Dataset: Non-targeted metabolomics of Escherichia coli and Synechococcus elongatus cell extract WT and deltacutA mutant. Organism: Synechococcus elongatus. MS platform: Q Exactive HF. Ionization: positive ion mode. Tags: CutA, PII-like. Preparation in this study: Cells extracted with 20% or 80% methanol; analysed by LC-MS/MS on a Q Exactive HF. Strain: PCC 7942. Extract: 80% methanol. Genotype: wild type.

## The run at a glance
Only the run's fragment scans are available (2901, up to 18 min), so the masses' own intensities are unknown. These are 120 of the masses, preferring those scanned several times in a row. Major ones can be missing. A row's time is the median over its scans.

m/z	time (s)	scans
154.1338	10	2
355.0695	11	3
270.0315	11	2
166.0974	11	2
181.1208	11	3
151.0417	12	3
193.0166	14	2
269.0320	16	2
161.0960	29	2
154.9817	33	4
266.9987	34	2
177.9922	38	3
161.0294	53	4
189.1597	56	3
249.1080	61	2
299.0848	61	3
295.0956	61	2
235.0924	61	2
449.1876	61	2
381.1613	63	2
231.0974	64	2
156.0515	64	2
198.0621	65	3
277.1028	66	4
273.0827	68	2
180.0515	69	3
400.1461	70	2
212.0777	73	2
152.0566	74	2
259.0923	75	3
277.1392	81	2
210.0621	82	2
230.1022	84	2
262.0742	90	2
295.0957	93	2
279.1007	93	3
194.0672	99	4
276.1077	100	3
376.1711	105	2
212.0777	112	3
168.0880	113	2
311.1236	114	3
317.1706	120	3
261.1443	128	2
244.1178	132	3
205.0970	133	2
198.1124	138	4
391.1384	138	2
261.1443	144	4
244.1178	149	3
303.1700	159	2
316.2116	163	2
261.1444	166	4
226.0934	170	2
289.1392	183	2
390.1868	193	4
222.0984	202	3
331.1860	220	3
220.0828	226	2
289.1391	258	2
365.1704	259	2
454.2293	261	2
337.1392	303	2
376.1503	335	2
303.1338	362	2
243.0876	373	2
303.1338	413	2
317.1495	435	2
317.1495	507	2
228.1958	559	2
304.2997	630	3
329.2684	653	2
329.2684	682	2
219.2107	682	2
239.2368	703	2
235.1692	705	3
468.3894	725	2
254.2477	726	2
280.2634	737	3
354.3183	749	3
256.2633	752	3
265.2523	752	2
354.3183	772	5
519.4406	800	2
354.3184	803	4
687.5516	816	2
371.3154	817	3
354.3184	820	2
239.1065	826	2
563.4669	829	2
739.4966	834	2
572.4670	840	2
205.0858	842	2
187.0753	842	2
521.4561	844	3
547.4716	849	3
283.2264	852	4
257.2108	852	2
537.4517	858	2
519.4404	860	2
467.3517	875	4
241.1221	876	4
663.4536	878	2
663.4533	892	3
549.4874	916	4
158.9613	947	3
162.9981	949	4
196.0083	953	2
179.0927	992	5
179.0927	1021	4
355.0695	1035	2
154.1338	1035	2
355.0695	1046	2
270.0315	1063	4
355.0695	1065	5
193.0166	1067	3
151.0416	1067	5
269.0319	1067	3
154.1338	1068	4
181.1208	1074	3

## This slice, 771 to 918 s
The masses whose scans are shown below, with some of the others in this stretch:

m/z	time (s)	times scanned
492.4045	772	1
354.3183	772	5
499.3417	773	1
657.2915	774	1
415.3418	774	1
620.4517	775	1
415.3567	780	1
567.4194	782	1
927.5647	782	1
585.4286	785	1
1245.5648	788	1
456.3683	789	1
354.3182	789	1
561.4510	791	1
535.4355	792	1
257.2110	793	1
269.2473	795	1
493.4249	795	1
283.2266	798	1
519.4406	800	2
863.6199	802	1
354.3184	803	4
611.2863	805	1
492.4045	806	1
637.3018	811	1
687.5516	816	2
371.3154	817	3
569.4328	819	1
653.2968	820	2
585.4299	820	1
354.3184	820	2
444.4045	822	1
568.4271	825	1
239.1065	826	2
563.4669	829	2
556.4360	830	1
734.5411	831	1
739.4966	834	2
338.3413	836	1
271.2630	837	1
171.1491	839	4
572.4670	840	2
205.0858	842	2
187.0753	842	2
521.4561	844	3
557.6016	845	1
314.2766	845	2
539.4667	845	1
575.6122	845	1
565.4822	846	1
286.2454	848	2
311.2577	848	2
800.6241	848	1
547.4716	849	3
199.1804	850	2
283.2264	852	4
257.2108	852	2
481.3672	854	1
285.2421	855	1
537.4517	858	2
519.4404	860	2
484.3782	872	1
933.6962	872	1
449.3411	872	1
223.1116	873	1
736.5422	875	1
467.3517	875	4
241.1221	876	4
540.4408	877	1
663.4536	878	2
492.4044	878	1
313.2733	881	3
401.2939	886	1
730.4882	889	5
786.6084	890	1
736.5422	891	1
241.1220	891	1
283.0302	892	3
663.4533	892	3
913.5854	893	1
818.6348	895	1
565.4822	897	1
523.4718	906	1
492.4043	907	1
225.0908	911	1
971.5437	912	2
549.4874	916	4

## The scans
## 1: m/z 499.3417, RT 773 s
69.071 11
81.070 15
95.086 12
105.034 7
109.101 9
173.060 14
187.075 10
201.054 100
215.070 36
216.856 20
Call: Ion C31H47O5+, likely [M+H]+ of C31H46O5; structure open. Confidence 0.77.

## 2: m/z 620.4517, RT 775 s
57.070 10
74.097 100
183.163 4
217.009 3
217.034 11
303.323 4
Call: Candidate ion formulas, none certain: C36H62NO7+, score 0.61. Small ions: 74.097 C4H12N+.

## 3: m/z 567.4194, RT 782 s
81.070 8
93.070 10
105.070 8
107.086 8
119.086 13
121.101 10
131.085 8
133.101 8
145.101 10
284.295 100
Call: Best ion formula, uncertain: C40H55O2+. Some main peaks are unassigned, so the spectrum may be mixed.

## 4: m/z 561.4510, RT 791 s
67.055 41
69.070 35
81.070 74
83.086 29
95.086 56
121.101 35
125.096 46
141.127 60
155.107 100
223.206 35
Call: Best ion formula, uncertain: C35H61O5+.

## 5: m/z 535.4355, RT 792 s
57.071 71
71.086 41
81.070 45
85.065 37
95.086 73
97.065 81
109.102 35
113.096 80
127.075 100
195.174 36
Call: Best ion formula, uncertain: C33H59O5+.

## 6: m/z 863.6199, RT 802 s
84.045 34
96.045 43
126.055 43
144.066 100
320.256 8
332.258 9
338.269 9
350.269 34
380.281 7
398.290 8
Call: Small ions: 144.066 C6H10NO3+, 126.055 C6H8NO2+, 96.045 C5H6NO+, 84.045 C4H6NO+. Commonly read as 84.045 (glutamate or glutamine fragment), though other structures fit.

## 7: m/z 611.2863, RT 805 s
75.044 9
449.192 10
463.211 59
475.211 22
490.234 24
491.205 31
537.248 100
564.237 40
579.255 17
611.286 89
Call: Ion C35H39N4O6+, likely [M+H]+ of C35H38N4O6; structure open. Confidence 0.93.
Possible structures for C35H38N4O6 [M+H]+ (probability): 41% CCC1c2cc3[nH]c4c(c3C)C(=O)C(C(=O)OC)c4c3nc(cc4[nH]c(cc(n2)C1C)c(C(C)=O)c4C)C(C)C3CCC(=O)O | 7% CCc1c(C=O)c2[nH]c1=Cc1[nH]c3c(c1C)C(=O)C(C(=O)OC)C3=C1NC(=Cc3[nH]c(c(C)c3C)C=2)C(C)C1CCC(=O)OC | 4% CCc1c(C)c2[nH]c1=Cc1[nH]c3c(c1C)C(=O)C(C(=O)OC)C3=C1NC(=Cc3[nH]c(c(C=O)c3C)C=2)C(C)C1CCC(=O)OC | 4% CCc1c2[nH]c(c1C)C=C1NC(=C3c4[nH]c(c(C)c4C(=O)C3C(=O)OC)C=c3[nH]c(c(C=O)c3CC)=C2)C(CCC(=O)O)C1C | 44% other

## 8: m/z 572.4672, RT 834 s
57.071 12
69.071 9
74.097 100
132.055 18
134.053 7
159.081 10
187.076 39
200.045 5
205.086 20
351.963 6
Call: Candidate ion formulas, none certain: C36H62NO4+, score 0.85. Small ions: 74.097 C4H12N+.

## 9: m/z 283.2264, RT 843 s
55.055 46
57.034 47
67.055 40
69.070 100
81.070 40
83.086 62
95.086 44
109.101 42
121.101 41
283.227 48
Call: Ion C17H31O3+, likely [M+H-H2O]+ of C17H32O4; structure open. Confidence 0.81. Class: Glycerolipids.

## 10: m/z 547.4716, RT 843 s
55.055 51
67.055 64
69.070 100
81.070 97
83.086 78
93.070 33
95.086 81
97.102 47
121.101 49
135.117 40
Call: Ion C35H63O4+, likely [M+H-H2O]+ of C35H64O5; structure open. Confidence 0.95.

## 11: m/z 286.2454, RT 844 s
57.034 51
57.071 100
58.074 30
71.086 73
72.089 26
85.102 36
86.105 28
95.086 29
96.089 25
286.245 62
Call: Best ion formula, uncertain: C17H33O3+. The selected precursor is its M+1 isotope peak. Confidence 0.71.

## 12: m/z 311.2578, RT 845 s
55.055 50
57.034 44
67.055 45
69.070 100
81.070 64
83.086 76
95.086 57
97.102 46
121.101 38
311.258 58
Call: The ion is C19H35O3+. Confidence 1.00.

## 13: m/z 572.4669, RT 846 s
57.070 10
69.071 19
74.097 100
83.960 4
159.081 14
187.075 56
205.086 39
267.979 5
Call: Level 4: C36H62NO4+.

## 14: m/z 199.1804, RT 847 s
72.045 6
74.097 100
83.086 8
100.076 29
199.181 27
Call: Ion C11H23N2O+, likely [M+H]+ of C11H22N2O; structure open. Confidence 0.96. Class: Organic carbonic acids and derivatives.
Possible structures for C11H22N2O [M+H]+ (probability): 20% 3-cyclohexyl-1,1-diethylurea, CCN(CC)C(=O)NC1CCCCC1 | 80% other

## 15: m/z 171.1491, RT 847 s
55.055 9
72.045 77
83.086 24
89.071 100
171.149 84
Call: Ion C9H19N2O+, likely [M+H]+ of C9H18N2O; structure open. Confidence 0.91.
Possible structures for C9H18N2O [M+H]+ (probability): 28% 3-Cyclohexyl-1,1-dimethylurea, CN(C)C(=O)NC1CCCCC1 | 72% other

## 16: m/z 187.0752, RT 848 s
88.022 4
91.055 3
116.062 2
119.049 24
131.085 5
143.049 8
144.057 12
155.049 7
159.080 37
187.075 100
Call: The ion is C12H11O2+. Confidence 1.00.

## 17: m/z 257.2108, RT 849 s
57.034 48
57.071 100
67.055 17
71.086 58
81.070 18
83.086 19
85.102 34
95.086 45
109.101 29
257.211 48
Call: The ion is C15H29O3+. Confidence 1.00.

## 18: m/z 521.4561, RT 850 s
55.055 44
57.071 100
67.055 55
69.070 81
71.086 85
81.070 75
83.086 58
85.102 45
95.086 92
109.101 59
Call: Ion C33H61O4+, likely [M+H-H2O]+ of C33H62O5; structure open. Confidence 0.92. Class: Glycerolipids.

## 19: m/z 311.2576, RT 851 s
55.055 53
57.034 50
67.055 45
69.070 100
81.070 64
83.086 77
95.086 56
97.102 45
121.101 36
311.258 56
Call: The ion is C19H35O3+. Confidence 1.00. Class: Glycerolipids.

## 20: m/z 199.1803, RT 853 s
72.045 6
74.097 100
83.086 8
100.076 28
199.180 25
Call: Ion C11H23N2O+, likely [M+H]+ of C11H22N2O; structure open. Confidence 0.96.
Possible structures for C11H22N2O [M+H]+ (probability): 20% 3-cyclohexyl-1,1-diethylurea, CCN(CC)C(=O)NC1CCCCC1 | 80% other

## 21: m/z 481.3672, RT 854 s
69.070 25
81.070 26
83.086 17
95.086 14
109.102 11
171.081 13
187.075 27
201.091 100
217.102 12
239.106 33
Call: Best ion formula, uncertain: C32H49O3+. Confidence 0.80.

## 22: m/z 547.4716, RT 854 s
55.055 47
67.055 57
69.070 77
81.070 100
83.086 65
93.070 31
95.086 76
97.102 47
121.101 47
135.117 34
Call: Ion C35H63O4+, likely [M+H-H2O]+ of C35H64O5; structure open. Confidence 0.95. Class: Glycerolipids.

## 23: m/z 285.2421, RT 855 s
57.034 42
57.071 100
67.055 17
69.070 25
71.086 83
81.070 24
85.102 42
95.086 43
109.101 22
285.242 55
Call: The ion is C17H33O3+. Confidence 1.00. Class: Glycerolipids.

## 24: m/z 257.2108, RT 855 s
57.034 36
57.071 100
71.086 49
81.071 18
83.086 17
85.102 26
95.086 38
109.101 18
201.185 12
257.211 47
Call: The ion is C15H29O3+. Confidence 1.00.

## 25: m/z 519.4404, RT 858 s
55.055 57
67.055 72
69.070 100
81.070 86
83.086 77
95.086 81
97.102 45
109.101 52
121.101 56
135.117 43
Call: The ion is C33H59O4+. Confidence 0.93.

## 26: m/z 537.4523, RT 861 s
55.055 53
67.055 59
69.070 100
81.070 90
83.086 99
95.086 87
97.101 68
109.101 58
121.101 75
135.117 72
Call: Ion C33H61O5+, likely [M+H]+ of C33H60O5; structure open. Confidence 0.99. Class: Glycerolipids.

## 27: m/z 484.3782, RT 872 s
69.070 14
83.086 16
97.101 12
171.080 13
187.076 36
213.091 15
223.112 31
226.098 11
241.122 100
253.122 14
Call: Ion C31H50NO3+, likely [M+NH4]+ of C31H46O3; structure open. Confidence 0.86.
Possible structures for C31H46O3 [M+NH4]+ (probability): 11% omega-hydroxyphylloquinone, CC(=CCC1=C(C)C(=O)c2ccccc2C1=O)CCCC(C)CCCC(C)CCCC(C)CO | 11% Phytonadione epoxide, (E,2S,3R)-, CC(=CCC12OC1(C)C(=O)c1ccccc1C2=O)CCCC(C)CCCC(C)CCCC(C)C | 4% CC(=CCC1=C(C)C(=O)c2ccccc2C1=O)CC(O)CC(C)CCCC(C)CCCC(C)C | 3% CC1=C(CC2OC2(C)CCCC(C)CCCC(C)CCCC(C)C)C(=O)c2ccccc2C1=O | 71% other

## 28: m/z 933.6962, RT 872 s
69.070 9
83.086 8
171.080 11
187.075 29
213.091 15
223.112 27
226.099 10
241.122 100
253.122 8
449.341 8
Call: Appears at about the same time as scan 27, and together they fit one molecule, C31H46O3, as [M+NH4]+ there and [2M+H]+ here. So this ion is probably C62H93O6+.
Possible structures for C31H46O3 [2M+H]+ (probability): 23% Phytonadione epoxide, (E,2S,3R)-, CC(=CCC12OC1(C)C(=O)c1ccccc1C2=O)CCCC(C)CCCC(C)CCCC(C)C | 19% CC(=CCC1=C(C)C(=O)c2ccccc2C1=O)CC(O)CC(C)CCCC(C)CCCC(C)C | 58% other

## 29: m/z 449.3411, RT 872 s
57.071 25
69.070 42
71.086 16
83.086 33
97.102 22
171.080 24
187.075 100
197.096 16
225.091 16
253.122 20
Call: Appears at about the same time as scan 27, and the two masses fit one molecule, C31H46O3, as [M+NH4]+ there and [M+H-H2O]+ here. So this ion is probably C31H45O2+.

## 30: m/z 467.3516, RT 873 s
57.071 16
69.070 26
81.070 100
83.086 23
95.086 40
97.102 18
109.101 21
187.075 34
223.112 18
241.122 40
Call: Appears at about the same time as scan 27, and together they fit one molecule, C31H46O3, as [M+NH4]+ there and [M+H]+ here. That would make the ion C31H47O3+.

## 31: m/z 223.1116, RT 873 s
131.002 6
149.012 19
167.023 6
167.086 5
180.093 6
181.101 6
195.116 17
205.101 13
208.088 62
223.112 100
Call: The ion is C16H15O+. Confidence 0.98.

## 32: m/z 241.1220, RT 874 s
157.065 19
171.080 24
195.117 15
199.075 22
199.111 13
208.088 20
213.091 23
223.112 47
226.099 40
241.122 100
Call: The ion is C16H17O2+. Confidence 1.00.

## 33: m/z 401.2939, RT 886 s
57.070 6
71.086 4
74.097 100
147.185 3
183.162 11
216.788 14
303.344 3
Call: Candidate ion formulas, none certain: C28H37N2+, score 0.11. Small ions: 74.097 C4H12N+, 57.070 C4H9+.

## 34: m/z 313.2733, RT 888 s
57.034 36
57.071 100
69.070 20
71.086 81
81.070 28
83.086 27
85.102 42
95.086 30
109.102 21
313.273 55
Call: Probably MG 16:0, C19H38O4, as [M+H-H2O]+. Confidence 0.84.

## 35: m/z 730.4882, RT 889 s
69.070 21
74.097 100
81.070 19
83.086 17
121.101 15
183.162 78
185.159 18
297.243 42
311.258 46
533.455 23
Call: Candidate ion formulas, none certain: C42H68NO9+, score 0.69. Top candidate: [M+H]+ of C42H67NO9. Small ions: 121.101 C9H13+, 83.086 C6H11+, 81.070 C6H9+, 74.097 C4H12N+, 69.070 C5H9+.

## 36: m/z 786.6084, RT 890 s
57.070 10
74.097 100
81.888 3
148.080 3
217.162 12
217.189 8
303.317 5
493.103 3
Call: Small ions: 74.097 C4H12N+, 57.070 C4H9+.

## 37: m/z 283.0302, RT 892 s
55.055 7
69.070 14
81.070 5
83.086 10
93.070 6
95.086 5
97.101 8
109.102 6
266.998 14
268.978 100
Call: Likely inorganic or metal-containing ion. A better scan would help confirm this. Confidence 0.78.

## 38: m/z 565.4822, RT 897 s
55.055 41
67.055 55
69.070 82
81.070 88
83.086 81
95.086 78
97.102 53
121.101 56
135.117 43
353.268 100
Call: Ion C35H65O5+, likely [M+H]+ of C35H64O5; structure open. Confidence 0.90.

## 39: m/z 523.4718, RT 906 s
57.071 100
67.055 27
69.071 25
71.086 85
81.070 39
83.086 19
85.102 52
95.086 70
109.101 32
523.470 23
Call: Ion C33H63O4+, likely [M+H-H2O]+ of C33H64O5; structure open. Confidence 0.94. Class: Glycerolipids.

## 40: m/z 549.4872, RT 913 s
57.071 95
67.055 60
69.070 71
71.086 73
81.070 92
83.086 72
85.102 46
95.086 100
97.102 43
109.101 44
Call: The ion is C35H65O4+. Confidence 1.00. Class: Glycerolipids.

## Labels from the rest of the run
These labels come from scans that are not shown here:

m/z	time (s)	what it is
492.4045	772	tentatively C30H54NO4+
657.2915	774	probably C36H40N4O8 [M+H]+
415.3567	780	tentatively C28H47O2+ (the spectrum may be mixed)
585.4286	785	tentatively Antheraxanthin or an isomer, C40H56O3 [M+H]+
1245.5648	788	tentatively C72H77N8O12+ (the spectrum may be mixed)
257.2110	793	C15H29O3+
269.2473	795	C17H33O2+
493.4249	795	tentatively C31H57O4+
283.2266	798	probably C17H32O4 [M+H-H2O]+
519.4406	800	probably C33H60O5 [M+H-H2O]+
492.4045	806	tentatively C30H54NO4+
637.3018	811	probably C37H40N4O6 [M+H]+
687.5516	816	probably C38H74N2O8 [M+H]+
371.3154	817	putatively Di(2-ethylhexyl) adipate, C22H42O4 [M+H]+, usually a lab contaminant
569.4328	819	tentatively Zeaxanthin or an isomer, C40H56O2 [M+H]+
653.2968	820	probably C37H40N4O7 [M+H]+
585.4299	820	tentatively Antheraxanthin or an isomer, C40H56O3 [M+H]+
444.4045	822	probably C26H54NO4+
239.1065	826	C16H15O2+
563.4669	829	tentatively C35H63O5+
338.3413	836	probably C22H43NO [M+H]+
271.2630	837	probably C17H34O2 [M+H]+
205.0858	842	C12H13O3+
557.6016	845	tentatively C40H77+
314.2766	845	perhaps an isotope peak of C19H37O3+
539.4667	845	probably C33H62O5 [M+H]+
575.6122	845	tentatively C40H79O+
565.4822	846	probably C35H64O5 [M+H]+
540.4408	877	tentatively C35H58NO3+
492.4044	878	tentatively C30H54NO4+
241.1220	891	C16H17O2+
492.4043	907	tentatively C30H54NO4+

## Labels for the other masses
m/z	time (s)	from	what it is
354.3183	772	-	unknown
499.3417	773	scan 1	probably C31H46O5 [M+H]+
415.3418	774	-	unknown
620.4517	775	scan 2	unknown
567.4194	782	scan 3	tentatively C40H55O2+ (the spectrum may be mixed)
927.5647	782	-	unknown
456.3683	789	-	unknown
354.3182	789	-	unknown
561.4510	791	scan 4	tentatively C35H61O5+
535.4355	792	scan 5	tentatively C33H59O5+
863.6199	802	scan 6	unknown
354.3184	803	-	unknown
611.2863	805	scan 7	probably C35H38N4O6 [M+H]+
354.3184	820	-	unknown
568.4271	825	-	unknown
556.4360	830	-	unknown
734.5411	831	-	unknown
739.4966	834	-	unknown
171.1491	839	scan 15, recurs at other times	probably C9H18N2O [M+H]+ (perhaps background, or a peak's tail)
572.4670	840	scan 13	C36H62NO4+
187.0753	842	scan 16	C12H11O2+
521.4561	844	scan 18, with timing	probably [M+H-H2O]+ of the molecule that gives 539.4667 (C33H62O5)
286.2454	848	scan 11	perhaps an isotope peak of C17H33O3+
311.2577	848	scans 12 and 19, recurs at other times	C19H35O3+ (perhaps background, or a peak's tail)
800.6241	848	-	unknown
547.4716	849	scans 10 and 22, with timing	probably [M+H-H2O]+ of the molecule that gives 565.4822 (C35H64O5)
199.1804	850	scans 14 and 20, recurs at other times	probably C11H22N2O [M+H]+ (perhaps background, or a peak's tail)
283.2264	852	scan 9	probably C17H32O4 [M+H-H2O]+
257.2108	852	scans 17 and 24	C15H29O3+
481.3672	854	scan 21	tentatively C32H49O3+
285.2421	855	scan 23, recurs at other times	C17H33O3+ (perhaps background, or a peak's tail)
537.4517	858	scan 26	probably C33H60O5 [M+H]+
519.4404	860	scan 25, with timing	probably [M+H-H2O]+ of the molecule that gives 537.4517 (C33H60O5)
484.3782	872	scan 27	probably C31H46O3 [M+NH4]+
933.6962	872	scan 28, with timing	probably [2M+H]+ of the molecule that gives 484.3782 (C31H46O3)
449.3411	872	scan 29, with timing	probably [M+H-H2O]+ of the molecule that gives 484.3782 (C31H46O3)
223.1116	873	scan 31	C16H15O+
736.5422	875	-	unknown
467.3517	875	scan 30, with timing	probably [M+H]+ of the molecule that gives 484.3782 (C31H46O3)
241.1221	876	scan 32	C16H17O2+
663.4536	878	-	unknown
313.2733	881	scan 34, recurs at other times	likely MG 16:0, C19H38O4 [M+H-H2O]+ (perhaps background, or a peak's tail)
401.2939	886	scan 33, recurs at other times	unknown (perhaps background, or a peak's tail)
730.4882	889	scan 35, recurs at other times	unknown (perhaps background, or a peak's tail)
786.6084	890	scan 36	unknown
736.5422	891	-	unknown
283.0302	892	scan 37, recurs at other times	probably an inorganic or metal-containing ion (perhaps background, or a peak's tail)
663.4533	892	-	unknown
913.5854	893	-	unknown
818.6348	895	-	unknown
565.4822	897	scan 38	probably C35H64O5 [M+H]+
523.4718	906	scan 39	probably C33H64O5 [M+H-H2O]+
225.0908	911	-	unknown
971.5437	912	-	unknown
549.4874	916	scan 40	C35H65O4+

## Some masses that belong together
- At 845 s, 2 masses probably come from one molecule, C33H62O5: 539.4667 [M+H]+ and 521.4561 [M+H-H2O]+.
- At 846 s, 2 masses probably come from one molecule, C35H64O5: 565.4822 [M+H]+ and 547.4716 [M+H-H2O]+.
- At 858 s, 2 masses probably come from one molecule, C33H60O5: 537.4517 [M+H]+ and 519.4404 [M+H-H2O]+.
- At 872 s, 4 masses probably come from one molecule, C31H46O3: 484.3782 [M+NH4]+, 467.3517 [M+H]+, 449.3411 [M+H-H2O]+ and 933.6962 [2M+H]+.